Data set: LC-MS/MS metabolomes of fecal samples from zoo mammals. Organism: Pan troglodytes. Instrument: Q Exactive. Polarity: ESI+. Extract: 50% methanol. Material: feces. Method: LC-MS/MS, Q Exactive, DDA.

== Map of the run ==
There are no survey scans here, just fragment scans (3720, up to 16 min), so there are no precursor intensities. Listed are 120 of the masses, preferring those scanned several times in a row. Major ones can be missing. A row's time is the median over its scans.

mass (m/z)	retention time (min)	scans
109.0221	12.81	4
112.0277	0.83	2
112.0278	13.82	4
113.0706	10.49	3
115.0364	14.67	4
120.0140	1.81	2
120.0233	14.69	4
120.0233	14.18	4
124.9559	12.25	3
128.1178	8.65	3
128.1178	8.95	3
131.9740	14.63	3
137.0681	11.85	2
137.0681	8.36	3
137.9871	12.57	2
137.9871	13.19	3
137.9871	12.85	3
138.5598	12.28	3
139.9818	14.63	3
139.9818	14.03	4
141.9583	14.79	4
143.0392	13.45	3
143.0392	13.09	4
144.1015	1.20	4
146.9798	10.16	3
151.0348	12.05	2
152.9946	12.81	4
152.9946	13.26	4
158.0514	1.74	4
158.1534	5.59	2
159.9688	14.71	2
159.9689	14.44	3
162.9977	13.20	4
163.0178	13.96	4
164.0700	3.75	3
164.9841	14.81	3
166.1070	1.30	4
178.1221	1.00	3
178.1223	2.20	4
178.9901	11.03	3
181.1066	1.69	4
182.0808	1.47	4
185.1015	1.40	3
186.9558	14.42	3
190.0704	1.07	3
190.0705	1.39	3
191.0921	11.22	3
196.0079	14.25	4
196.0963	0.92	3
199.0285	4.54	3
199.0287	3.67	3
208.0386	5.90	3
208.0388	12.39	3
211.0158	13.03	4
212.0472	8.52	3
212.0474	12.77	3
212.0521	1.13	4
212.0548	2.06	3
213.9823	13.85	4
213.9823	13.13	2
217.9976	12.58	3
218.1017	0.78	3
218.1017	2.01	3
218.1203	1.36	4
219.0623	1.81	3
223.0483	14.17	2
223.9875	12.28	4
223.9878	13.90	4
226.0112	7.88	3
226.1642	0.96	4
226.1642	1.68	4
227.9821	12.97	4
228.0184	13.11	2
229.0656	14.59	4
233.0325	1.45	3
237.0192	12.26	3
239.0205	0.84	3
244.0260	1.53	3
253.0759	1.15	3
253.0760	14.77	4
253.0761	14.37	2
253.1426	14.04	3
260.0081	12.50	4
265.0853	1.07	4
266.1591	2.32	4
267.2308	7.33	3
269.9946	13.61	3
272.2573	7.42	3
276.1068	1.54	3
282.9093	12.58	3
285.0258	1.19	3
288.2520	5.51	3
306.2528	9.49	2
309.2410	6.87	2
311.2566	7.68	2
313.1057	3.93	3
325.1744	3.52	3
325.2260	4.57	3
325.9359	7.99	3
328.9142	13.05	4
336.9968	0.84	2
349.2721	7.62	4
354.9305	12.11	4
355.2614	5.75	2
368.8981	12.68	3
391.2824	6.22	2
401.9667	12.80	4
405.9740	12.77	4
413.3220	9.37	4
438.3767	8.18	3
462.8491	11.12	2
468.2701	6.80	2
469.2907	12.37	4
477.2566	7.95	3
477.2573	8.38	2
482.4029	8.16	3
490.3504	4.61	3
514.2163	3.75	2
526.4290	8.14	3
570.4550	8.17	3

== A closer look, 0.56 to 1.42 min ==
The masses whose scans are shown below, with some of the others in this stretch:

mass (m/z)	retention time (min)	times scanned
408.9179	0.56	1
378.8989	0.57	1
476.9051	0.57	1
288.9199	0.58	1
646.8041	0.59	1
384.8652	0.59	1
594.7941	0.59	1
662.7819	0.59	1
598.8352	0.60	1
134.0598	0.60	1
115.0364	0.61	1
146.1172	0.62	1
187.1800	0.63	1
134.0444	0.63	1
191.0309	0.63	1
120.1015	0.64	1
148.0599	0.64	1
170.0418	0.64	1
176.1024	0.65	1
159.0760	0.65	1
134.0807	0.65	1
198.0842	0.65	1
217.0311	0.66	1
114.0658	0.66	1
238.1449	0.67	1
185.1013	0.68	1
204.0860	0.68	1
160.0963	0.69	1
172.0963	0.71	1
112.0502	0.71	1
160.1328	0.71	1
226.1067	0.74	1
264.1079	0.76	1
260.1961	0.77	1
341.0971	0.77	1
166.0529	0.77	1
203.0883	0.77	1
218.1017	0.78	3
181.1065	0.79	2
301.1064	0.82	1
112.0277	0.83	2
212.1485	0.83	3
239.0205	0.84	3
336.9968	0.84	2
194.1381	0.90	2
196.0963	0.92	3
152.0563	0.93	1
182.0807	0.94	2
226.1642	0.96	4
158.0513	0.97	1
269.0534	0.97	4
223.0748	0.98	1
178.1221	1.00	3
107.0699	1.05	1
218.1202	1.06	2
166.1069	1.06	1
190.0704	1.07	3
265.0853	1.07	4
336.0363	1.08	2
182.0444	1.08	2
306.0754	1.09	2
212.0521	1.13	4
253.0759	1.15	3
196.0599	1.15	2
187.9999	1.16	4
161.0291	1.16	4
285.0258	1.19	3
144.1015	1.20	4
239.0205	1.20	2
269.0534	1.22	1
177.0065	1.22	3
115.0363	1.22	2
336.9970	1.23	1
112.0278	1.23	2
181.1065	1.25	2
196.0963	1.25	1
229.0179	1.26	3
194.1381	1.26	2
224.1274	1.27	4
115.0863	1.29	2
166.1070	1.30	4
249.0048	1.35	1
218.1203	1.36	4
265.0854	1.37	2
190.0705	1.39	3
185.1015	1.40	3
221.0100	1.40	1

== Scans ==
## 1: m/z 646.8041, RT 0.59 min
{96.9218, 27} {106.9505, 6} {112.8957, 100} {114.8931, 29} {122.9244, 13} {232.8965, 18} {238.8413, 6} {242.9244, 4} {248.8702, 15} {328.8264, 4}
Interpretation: Likely inorganic or metal-containing ion. Estimated probability 0.65.

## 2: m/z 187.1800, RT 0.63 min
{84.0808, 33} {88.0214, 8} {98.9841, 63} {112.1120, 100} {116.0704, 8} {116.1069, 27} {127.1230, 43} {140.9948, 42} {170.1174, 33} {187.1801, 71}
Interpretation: Likely formula C10H22N2O ([M+H]+, ion C10H23N2O+). Estimated probability 0.78.
Peak formulas, by exact mass:
- m/z 84.0808 C5H10N+
- m/z 112.1120 C7H14N+
- m/z 116.1069 C6H14NO+
- m/z 127.1230 C7H15N2+
- m/z 187.1801 precursor

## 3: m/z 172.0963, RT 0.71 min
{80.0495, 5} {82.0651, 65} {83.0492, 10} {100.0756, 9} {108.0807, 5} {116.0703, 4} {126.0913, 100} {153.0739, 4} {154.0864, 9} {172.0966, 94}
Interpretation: Ion formula C8H14NO3+; adduct and structure open. Estimated probability 1.00.
Peak formulas, by exact mass:
- m/z 80.0495 C5H6N+
- m/z 82.0651 C5H8N+
- m/z 83.0492 C5H7O+
- m/z 100.0756 C5H10NO+
- m/z 108.0807 C7H10N+
- m/z 116.0703 C5H10NO2+
- m/z 126.0913 C7H12NO+
- m/z 154.0864 C8H12NO2+
- m/z 172.0966 precursor

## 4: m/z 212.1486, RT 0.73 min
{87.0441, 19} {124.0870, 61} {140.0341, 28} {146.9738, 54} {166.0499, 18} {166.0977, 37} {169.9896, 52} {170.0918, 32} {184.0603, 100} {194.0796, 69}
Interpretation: Best ion formula, uncertain: C8H22NO5+. This ion alone may not settle the call.

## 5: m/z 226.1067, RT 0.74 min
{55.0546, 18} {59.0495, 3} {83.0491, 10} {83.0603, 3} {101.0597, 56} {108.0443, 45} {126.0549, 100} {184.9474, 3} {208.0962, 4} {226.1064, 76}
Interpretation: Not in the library, but it fragments like 3-(4-hydroxy-6-methyl-2-oxo-1,2-dihydropyridin-1-yl)propanoic acid (Cc1cc(O)cc(=O)n1CCC(=O)O) offset by +28.0313 = +C2H4. Likely C11H15NO4, observed as [M+H]+. The link is tentative.
Peak formulas, by exact mass:
- m/z 83.0491 C5H7O+
- m/z 101.0597 C5H9O2+
- m/z 108.0443 C6H6NO+
- m/z 126.0549 C6H8NO2+
- m/z 208.0962 C11H14NO3+
- m/z 226.1064 precursor

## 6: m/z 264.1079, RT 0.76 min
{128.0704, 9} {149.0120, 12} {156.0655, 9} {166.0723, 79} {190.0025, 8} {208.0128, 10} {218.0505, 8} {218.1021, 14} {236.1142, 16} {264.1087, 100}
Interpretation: Likely formula C11H13N5O3 ([M+H]+, ion C11H14N5O3+). Estimated probability 0.79.
Peak formulas, by exact mass:
- m/z 128.0704 C6H10NO2+
- m/z 156.0655 C7H10NO3+
- m/z 166.0723 C6H8N5O+
- m/z 236.1142 C10H14N5O2+
- m/z 264.1087 precursor

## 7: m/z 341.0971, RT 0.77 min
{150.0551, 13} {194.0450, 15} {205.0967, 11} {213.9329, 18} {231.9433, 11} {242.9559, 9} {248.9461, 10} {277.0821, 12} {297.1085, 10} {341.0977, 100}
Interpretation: Likely formula C14H16N2O8 ([M+H]+, ion C14H17N2O8+). This scan alone may not settle the call. Estimated probability 0.73.
Structure candidates for C14H16N2O8 [M+H]+, most likely first:
- Glutamic acid-betaxanthin, O=C(O)CCC(NC=CC1=CC(C(=O)O)=NC(C(=O)O)C1)C(=O)O: 0.40
- other: 0.60
Peak formulas, by exact mass:
- m/z 150.0551 C8H8NO2+
- m/z 194.0450 C9H8NO4+
- m/z 205.0967 C11H13N2O2+
- m/z 277.0821 C13H13N2O5+
- m/z 297.1085 C13H17N2O6+
- m/z 341.0977 precursor

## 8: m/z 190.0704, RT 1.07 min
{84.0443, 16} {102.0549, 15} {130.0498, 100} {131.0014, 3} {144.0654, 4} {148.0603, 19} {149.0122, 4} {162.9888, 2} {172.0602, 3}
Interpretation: Level 2: N-acetyl-dl-glutamic acid | C7H11NO5 | [M+H]+ | CC(O)=NC(CCC(=O)O)C(=O)O.
Peak formulas, by exact mass:
- m/z 84.0443 C4H6NO+
- m/z 102.0549 C4H8NO2+
- m/z 130.0498 C5H8NO3+ (*CC(N=C(C)O)C(=O)O)
- m/z 144.0654 C6H10NO3+
- m/z 148.0603 C5H10NO4+
- m/z 172.0602 C7H10NO4+

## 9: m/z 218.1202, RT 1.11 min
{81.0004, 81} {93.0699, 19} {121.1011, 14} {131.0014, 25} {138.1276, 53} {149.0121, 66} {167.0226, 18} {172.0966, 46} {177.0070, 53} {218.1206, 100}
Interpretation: Best ion formula, uncertain: C10H20NO2S+.

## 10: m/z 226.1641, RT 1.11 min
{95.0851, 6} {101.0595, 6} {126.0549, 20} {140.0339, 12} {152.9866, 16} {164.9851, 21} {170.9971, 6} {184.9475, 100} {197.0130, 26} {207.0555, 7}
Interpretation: Not annotated.

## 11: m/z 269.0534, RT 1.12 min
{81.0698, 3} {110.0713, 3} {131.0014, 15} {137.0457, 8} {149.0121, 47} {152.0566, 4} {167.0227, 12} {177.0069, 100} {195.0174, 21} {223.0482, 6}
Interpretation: Likely metal adduct ion. Estimated probability 0.77.

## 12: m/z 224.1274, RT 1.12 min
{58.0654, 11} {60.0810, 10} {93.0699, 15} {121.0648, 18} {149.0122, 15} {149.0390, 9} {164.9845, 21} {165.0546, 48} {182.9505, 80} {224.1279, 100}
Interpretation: Ion formula C12H18NO3+; adduct and structure open. This scan alone may not settle the call.

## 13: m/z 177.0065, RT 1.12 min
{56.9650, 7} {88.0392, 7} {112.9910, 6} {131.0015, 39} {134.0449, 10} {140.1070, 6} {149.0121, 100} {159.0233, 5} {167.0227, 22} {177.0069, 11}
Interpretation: Likely metal adduct ion. Estimated probability 0.84.

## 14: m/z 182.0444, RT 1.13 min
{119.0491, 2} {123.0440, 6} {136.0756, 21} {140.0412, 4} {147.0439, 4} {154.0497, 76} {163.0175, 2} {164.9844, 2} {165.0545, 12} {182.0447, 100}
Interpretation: Likely formula C8H7NO4 ([M+H]+, ion C8H8NO4+). Estimated probability 0.77.
Structure candidates for C8H7NO4 [M+H]+, most likely first:
- 5-(carboxymethyl)pyridine-2-carboxylic acid, O=C(O)Cc1ccc(C(=O)O)nc1: 0.07
- 5-methoxycarbonylpyridine-2-carboxylic acid, COC(=O)c1ccc(C(=O)O)nc1: 0.03
- other: 0.90
Peak formulas, by exact mass:
- m/z 123.0440 C7H7O2+
- m/z 154.0497 C7H8NO3+
- m/z 182.0447 precursor

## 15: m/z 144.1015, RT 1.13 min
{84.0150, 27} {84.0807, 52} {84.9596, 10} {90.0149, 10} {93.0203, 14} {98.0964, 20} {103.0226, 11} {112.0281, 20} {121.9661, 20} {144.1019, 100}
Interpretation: Ion formula C7H14NO2+; adduct and structure open.

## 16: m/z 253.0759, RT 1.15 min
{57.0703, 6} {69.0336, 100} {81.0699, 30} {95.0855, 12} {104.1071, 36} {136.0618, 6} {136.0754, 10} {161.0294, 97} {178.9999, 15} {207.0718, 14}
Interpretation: Neutral losses: CH2O2 to 207.0718. Low-mass fragments fit 136.0754 C8H10NO+, 95.0855 C7H11+, 81.0699 C6H9+, 69.0336 C4H5O+, 57.0703 C4H9+.

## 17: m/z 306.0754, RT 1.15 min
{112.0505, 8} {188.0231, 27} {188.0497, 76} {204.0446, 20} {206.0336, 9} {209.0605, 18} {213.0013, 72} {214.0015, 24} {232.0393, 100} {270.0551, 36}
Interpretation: Neutral losses: 2 H2O to 270.0551. Low-mass fragments fit 112.0505 C4H6N3O+.

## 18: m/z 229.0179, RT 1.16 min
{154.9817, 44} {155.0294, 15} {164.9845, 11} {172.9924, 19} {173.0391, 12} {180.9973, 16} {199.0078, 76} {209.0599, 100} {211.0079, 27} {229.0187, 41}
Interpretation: Neutral losses: H2O to 211.0079, CH2O to 199.0078.

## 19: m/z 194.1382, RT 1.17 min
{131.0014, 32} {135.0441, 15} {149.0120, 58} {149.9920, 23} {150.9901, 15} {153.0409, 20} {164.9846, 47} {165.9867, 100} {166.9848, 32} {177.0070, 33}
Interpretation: Best ion formula, uncertain: C8H20NO4+. This ion alone may not settle the call. Much of the strong signal is not assigned to this ion.

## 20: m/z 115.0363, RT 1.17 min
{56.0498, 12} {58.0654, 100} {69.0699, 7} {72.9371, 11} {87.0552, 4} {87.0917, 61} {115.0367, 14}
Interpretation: Unknown.

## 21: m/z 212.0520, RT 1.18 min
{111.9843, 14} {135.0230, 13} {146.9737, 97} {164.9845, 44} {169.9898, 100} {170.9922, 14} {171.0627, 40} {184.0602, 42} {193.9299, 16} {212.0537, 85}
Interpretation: Appears at about the same time as scan 8, and together they fit one molecule, C7H11NO5, as [M+H]+ there and [M+Na]+ here. The ion is then C7H11NNaO5+.

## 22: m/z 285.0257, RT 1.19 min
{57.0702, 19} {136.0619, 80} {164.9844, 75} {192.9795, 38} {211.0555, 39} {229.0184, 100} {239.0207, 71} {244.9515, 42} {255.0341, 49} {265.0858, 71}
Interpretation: Neutral losses: CH2O2 to 239.0207. Low-mass fragments fit 136.0619 C5H6N5+, 57.0702 C4H9+. Commonly read as 136.0619 (protonated adenine), though other structures fit.

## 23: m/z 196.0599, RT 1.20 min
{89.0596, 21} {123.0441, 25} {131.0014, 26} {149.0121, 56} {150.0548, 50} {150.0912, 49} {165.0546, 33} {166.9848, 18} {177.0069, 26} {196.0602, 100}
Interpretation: Best ion formula, uncertain: C9H10NO4+. This scan alone may not settle the call.

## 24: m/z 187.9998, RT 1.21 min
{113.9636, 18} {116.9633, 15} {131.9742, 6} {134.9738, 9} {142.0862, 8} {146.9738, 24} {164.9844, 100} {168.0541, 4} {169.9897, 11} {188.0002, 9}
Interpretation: Likely inorganic or metal-containing ion. Estimated probability 0.80.

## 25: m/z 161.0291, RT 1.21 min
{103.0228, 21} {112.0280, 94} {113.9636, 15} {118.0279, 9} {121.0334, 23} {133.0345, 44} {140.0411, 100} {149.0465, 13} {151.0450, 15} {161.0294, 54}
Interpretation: Probably not a sample metabolite as such: magnesium adduct ion, MgC5H8NO2Na+. Estimated probability 0.67.

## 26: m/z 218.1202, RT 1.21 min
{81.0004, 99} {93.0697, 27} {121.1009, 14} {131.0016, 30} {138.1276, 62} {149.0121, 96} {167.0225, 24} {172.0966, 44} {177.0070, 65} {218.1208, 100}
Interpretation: Best ion formula, uncertain: C10H20NO2S+.

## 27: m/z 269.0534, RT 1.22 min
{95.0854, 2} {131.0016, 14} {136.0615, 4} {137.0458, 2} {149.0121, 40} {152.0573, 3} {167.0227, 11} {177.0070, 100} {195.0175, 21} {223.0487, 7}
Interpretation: Likely metal adduct ion. Estimated probability 0.77.

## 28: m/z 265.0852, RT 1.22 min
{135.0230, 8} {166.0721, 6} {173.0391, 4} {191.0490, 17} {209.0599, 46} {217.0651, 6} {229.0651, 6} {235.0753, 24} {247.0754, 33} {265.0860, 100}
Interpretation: Probably not a sample metabolite as such: calcium adduct ion, CaC12H16N3Na+. This scan alone may not settle the call. Estimated probability 0.73.

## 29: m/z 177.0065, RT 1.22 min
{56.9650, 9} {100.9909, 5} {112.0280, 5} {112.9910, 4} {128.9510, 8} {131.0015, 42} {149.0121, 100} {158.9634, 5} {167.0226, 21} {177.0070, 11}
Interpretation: Probably not a sample metabolite as such: calcium adduct ion, CaC4H9O5+. Estimated probability 0.97.

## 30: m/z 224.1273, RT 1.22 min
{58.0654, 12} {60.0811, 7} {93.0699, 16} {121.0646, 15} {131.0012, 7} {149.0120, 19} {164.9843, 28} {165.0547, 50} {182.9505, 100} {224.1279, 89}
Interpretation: Ion formula C12H18NO3+; adduct and structure open. This scan alone may not settle the call.

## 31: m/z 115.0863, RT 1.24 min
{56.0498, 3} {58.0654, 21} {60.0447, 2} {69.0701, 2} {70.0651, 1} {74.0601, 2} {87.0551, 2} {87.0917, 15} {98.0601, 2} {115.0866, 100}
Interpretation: Tentatively 1,3-Dimethyl-2-imidazolidinone, CN1CCN(C)C1=O (C5H10N2O, [M+H]+). Estimated probability 0.66.
Structure candidates for C5H10N2O [M+H]+, most likely first:
- 1,3-Dimethyl-2-imidazolidinone, CN1CCN(C)C1=O: 0.66
- 1-methylpiperazin-2-one, CN1CCNCC1=O: 0.07
- other: 0.27
Peak formulas, by exact mass:
- m/z 56.0498 C3H6N+
- m/z 58.0654 C3H8N+
- m/z 60.0447 C2H6NO+
- m/z 70.0651 C4H8N+
- m/z 74.0601 C3H8NO+
- m/z 87.0551 C3H7N2O+
- m/z 87.0917 C4H11N2+
- m/z 98.0601 C5H8NO+
- m/z 115.0866 precursor

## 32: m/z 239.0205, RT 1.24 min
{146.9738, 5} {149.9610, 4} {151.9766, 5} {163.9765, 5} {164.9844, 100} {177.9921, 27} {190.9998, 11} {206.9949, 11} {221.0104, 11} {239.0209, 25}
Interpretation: Probably not a sample metabolite as such: iron adduct ion, FeC6H15O6+. Estimated probability 0.93.

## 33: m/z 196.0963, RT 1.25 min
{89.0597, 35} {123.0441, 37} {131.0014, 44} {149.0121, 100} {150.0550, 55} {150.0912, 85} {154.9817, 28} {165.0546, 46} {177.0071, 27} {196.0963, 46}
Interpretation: Ion formula C10H14NO3+; adduct and structure open.

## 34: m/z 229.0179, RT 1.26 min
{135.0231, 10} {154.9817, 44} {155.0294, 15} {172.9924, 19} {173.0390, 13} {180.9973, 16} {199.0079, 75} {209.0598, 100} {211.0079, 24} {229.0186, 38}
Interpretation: Neutral losses: H2O to 211.0079, CH2O to 199.0079.

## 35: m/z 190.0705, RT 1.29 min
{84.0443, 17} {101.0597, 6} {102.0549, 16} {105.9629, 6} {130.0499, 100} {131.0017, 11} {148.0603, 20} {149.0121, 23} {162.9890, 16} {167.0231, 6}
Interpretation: Likely N-acetyl-dl-glutamic acid, CC(=O)NC(CCC(=O)O)C(=O)O (C7H11NO5, [M+H]+). Estimated probability 0.87.
Structure candidates for C7H11NO5 [M+H]+, most likely first:
- N-acetyl-dl-glutamic acid, CC(=O)NC(CCC(=O)O)C(=O)O: 0.87
- other: 0.13
Peak formulas, by exact mass:
- m/z 84.0443 C4H6NO+
- m/z 101.0597 C5H9O2+
- m/z 102.0549 C4H8NO2+
- m/z 130.0499 C5H8NO3+ (*CC(NC(C)=O)C(=O)O)
- m/z 148.0603 C5H10NO4+

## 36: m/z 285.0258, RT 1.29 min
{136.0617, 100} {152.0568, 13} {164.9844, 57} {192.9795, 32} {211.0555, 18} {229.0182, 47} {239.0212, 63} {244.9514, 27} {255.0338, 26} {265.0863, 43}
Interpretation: Neutral losses: CH2O2 to 239.0212. Low-mass fragments fit 136.0617 C5H6N5+. Commonly read as 136.0617 (protonated adenine), though other structures fit.

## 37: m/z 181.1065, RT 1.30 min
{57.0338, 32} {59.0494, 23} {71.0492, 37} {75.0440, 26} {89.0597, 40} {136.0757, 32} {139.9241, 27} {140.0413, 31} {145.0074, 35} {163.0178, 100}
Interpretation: Likely formula C7H16O5 ([M+H]+, ion C7H17O5+). Much of the strong signal is not assigned to this ion.

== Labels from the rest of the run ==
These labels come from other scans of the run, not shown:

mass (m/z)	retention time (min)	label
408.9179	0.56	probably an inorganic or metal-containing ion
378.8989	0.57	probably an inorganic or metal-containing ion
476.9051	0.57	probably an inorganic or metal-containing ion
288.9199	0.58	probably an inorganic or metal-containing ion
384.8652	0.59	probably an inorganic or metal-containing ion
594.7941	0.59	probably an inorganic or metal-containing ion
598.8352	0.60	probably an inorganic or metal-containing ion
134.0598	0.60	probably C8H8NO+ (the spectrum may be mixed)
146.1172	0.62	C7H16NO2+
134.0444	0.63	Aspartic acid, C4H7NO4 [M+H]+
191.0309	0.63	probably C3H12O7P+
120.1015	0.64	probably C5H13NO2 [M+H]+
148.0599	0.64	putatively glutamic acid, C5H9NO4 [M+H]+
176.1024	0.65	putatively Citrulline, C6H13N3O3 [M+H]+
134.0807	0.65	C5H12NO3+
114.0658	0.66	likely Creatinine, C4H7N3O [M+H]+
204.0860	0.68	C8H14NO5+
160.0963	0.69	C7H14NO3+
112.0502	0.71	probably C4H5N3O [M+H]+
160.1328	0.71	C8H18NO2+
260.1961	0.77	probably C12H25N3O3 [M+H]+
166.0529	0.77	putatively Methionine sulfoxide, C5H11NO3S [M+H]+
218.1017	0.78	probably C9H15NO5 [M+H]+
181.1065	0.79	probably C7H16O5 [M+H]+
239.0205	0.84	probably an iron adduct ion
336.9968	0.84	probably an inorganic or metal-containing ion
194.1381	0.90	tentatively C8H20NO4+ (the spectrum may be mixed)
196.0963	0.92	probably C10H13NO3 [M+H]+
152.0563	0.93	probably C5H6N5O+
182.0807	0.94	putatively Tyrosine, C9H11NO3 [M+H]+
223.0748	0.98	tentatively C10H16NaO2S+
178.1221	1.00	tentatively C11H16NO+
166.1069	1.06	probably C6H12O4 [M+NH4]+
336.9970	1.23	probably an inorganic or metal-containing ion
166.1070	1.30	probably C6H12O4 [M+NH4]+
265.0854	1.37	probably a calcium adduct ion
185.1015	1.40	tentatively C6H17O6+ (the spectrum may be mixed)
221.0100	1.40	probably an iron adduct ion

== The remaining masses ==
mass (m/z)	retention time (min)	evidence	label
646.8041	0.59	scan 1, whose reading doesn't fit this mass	unassigned
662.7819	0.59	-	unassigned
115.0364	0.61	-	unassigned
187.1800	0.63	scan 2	probably C10H22N2O [M+H]+
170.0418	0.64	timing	probably [M+Na]+ of the molecule that gives 148.0599 (putatively glutamic acid)
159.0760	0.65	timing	probably [M+H-NH3]+ of the molecule that gives 176.1024 (putatively Citrulline)
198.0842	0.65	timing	probably [M+Na]+ of the molecule that gives 176.1024 (putatively Citrulline)
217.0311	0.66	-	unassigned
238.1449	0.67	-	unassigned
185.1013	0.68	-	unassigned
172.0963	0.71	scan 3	C8H14NO3+
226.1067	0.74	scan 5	probably C11H15NO4 [M+H]+
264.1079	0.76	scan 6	probably C11H13N5O3 [M+H]+
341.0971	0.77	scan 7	probably C14H16N2O8 [M+H]+
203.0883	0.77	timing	probably [M+Na]+ of the molecule that gives 181.1065 (C7H16O5)
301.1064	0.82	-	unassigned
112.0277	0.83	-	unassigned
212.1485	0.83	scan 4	tentatively C8H22NO5+
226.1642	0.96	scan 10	unassigned
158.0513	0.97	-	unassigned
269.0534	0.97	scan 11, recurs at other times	probably a metal adduct ion (perhaps background, or a peak's tail)
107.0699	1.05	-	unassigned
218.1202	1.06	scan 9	tentatively C10H20NO2S+
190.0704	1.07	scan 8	putatively N-acetyl-dl-glutamic acid, C7H11NO5 [M+H]+
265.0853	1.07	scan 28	probably a calcium adduct ion
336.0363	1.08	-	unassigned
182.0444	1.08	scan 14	probably C8H7NO4 [M+H]+
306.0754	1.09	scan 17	unassigned
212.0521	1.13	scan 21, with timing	probably [M+Na]+ of the molecule that gives 190.0704 (putatively N-acetyl-dl-glutamic acid)
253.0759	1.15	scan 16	unassigned
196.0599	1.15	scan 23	tentatively C9H10NO4+
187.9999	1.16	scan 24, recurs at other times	probably an inorganic or metal-containing ion (perhaps background, or a peak's tail)
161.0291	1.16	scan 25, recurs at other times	probably a magnesium adduct ion (perhaps background, or a peak's tail)
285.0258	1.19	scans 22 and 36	unassigned
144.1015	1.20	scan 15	probably C7H14NO2+
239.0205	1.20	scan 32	probably an iron adduct ion
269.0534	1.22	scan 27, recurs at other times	probably a metal adduct ion (perhaps background, or a peak's tail)
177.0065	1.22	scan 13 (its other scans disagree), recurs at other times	probably a metal adduct ion (perhaps background, or a peak's tail)
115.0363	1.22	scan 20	unassigned
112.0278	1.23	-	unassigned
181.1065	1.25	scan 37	probably C7H16O5 [M+H]+ (the spectrum may be mixed)
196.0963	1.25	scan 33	probably C10H14NO3+
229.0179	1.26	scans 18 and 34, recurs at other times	unassigned (perhaps background, or a peak's tail)
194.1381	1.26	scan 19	tentatively C8H20NO4+ (the spectrum may be mixed)
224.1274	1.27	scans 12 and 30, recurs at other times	probably C12H18NO3+ (perhaps background, or a peak's tail)
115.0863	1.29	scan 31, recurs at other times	tentatively 1,3-Dimethyl-2-imidazolidinone, C5H10N2O [M+H]+ (perhaps background, or a peak's tail)
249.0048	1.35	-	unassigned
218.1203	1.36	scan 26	tentatively C10H20NO2S+
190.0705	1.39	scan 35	likely N-acetyl-dl-glutamic acid, C7H11NO5 [M+H]+

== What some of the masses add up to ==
- At 0.64 min, 2 masses probably come from one molecule, putatively glutamic acid (C5H9NO4): 148.0599 [M+H]+ and 170.0418 [M+Na]+.
- At 0.65 min, 3 masses probably come from one molecule, putatively Citrulline (C6H13N3O3): 176.1024 [M+H]+, 198.0842 [M+Na]+ and 159.0760 [M+H-NH3]+.
- At 0.79 min, 2 masses probably come from one molecule, C7H16O5: 181.1065 [M+H]+ and 203.0883 [M+Na]+.
- At 1.07 min, 2 masses probably come from one molecule, putatively N-acetyl-dl-glutamic acid (C7H11NO5): 190.0704 [M+H]+ and 212.0521 [M+Na]+.